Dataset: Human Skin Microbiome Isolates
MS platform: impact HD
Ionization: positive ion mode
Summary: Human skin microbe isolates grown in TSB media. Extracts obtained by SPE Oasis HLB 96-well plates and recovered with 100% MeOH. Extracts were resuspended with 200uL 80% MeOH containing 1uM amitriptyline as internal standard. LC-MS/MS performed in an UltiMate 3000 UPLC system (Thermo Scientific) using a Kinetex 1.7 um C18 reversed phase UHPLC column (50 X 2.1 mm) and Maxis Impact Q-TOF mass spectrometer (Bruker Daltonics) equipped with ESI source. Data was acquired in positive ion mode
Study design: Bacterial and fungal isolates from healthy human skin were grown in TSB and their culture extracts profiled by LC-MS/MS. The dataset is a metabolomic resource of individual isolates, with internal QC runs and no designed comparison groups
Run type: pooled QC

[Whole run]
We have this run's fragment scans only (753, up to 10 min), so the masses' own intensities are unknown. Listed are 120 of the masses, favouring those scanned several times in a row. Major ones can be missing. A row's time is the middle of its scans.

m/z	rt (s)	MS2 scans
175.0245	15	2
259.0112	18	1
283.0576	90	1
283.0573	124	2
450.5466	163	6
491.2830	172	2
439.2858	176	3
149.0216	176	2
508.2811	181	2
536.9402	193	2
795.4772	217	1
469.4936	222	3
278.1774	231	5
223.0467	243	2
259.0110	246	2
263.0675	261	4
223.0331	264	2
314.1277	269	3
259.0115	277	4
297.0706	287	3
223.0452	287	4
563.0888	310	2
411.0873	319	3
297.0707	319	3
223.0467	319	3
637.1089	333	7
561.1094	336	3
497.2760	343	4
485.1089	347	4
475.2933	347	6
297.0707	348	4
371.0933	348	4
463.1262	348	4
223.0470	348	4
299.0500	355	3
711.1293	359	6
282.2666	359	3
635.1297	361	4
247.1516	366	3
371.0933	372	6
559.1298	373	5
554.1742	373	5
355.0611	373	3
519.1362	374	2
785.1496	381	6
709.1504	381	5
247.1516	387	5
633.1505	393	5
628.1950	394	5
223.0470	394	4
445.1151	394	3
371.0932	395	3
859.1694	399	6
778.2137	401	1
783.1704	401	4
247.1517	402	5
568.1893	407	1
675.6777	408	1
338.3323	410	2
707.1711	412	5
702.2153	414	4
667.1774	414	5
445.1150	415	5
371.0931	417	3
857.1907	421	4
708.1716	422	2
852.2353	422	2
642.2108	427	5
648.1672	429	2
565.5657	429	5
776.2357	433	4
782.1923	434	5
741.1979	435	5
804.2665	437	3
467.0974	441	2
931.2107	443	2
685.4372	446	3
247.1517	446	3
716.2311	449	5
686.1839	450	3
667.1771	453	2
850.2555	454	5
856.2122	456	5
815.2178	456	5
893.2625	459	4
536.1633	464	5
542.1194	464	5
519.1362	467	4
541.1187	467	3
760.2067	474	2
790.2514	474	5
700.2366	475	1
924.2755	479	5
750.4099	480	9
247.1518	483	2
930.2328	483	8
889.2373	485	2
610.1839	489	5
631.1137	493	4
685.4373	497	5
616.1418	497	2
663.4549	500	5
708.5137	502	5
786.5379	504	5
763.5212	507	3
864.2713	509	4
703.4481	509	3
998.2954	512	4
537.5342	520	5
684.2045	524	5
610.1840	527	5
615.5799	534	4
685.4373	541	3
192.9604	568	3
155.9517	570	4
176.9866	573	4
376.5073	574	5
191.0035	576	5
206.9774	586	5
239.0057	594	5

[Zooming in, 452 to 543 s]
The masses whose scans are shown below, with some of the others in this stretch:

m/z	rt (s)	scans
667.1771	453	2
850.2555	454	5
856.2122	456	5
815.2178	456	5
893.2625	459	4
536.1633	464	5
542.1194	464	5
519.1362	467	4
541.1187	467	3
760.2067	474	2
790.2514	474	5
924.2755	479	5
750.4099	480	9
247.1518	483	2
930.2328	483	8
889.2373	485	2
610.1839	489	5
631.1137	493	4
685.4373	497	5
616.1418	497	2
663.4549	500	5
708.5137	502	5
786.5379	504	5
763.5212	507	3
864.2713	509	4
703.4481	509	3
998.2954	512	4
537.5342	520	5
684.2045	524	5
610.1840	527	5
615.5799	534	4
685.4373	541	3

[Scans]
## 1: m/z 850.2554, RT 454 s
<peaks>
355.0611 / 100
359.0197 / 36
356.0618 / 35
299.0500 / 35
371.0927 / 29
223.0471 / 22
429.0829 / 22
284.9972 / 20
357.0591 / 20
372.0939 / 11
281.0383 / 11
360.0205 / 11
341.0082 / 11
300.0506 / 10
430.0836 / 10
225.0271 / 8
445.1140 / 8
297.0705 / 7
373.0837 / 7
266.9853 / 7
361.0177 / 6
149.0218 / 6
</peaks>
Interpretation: Best ion formula, uncertain: C42H44NO18+. This ion alone may not settle the call. Confidence 0.82.

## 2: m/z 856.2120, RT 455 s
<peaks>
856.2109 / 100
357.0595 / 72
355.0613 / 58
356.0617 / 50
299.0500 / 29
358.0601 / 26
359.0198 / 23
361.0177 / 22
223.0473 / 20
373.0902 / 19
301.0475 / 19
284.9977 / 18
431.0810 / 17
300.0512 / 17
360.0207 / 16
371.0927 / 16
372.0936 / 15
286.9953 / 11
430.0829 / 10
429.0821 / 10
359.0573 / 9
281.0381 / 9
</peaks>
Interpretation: Best ion formula, uncertain: C42H40NaO18+. What was isolated is the M+1 isotope of that ion. Confidence 0.83.

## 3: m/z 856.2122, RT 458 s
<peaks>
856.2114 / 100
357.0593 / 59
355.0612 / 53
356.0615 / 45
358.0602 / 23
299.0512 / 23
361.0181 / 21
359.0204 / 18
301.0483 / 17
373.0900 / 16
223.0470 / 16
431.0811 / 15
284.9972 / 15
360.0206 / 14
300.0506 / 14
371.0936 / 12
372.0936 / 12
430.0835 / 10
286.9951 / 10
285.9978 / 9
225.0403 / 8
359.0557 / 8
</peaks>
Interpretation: Best ion formula, uncertain: C42H40NaO18+. What was isolated is the M+1 isotope of that ion. Confidence 0.78.

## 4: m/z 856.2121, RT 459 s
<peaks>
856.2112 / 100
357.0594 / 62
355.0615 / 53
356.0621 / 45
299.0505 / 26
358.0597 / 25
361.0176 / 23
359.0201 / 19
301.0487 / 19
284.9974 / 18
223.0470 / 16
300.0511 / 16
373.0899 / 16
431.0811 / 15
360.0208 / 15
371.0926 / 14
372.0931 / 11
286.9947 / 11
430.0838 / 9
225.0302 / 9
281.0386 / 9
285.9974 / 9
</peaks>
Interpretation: Best ion formula, uncertain: C42H40NaO18+. What was isolated is the M+1 isotope of that ion. Confidence 0.78.

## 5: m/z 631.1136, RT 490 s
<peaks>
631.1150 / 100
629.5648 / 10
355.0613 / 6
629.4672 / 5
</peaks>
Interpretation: Reads as inorganic or metal-containing ion. A better scan would help confirm this. Confidence 0.78.

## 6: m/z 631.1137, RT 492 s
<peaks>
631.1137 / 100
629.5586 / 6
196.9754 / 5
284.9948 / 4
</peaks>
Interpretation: Reads as inorganic or metal-containing ion. A better scan would help confirm this. Confidence 0.78.

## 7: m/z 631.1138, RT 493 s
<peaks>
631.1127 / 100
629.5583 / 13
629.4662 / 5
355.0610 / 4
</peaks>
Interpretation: Reads as inorganic or metal-containing ion. A better scan would help confirm this. Confidence 0.78.

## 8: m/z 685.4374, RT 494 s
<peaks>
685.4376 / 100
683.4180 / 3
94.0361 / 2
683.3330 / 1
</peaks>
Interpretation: The ion is C42H63NaO4P+. This ion alone may not settle the call.

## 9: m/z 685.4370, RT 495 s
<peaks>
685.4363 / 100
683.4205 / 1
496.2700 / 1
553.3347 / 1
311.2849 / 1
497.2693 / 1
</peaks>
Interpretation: The ion is C42H63NaO4P+. This ion alone may not settle the call.

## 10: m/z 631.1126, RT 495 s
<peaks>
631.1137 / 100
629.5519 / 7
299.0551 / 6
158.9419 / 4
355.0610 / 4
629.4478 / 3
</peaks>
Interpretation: Reads as inorganic or metal-containing ion. A better scan would help confirm this. Confidence 0.78.

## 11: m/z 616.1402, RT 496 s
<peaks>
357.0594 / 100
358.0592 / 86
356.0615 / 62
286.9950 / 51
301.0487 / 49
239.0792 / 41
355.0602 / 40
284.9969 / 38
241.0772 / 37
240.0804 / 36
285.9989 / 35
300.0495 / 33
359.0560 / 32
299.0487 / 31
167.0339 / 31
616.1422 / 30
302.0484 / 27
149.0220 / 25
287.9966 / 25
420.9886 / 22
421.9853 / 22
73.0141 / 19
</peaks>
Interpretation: Ranked ion formulas (unconfirmed): C20H31N3O17P+, score 0.19.

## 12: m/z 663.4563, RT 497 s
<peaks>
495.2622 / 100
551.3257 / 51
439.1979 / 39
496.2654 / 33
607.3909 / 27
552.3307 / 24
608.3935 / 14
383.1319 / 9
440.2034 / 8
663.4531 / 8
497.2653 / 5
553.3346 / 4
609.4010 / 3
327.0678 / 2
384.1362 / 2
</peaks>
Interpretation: The ion is C42H64O4P+. A better scan would help confirm this.

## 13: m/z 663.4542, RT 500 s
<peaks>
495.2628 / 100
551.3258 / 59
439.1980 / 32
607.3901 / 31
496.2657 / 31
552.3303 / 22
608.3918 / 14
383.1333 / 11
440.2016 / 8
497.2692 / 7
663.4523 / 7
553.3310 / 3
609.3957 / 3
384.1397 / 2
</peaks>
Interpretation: The ion is C42H64O4P+. A better scan would help confirm this.

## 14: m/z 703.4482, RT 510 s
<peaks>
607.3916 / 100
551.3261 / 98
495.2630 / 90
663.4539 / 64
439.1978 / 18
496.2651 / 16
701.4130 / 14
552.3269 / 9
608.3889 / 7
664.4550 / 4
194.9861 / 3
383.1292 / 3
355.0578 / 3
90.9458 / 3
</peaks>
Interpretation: Best ion formula, uncertain: C42H65NaO5P+. Confidence 0.87.

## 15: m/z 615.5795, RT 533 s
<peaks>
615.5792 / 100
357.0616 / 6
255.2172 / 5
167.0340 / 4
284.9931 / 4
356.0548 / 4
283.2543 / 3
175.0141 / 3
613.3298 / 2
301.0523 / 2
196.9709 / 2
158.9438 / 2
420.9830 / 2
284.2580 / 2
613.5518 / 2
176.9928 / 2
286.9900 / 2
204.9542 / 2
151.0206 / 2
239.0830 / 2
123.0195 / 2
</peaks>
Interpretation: Best ion formula, uncertain: C38H76N2NaO2+. A better scan would help confirm this.

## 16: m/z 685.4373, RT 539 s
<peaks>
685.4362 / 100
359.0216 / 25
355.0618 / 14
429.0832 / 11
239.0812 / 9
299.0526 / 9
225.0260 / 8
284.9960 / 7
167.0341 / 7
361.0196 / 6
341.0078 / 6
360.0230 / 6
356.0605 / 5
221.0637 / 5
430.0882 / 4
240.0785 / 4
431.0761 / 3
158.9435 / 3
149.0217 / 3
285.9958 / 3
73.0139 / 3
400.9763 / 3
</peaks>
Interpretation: Best ion formula, uncertain: C42H63NaO4P+. This ion alone may not settle the call.

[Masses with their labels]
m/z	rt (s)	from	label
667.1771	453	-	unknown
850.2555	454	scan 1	tentatively C42H44NO18+
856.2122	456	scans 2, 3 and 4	perhaps an isotope peak of C42H40NaO18+
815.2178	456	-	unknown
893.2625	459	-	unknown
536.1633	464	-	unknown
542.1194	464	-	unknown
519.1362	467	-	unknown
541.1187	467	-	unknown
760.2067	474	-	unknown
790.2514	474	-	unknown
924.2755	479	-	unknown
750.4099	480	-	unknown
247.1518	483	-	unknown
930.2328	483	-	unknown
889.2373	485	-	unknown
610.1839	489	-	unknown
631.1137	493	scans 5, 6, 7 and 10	probably an inorganic or metal-containing ion
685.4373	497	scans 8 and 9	probably C42H63NaO4P+
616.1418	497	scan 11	unknown
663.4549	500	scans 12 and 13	probably C42H64O4P+
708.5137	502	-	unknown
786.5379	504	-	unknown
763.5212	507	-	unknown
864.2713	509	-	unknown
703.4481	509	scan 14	tentatively C42H65NaO5P+
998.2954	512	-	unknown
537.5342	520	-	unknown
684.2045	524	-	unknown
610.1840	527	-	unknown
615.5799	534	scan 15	tentatively C38H76N2NaO2+
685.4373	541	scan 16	tentatively C42H63NaO4P+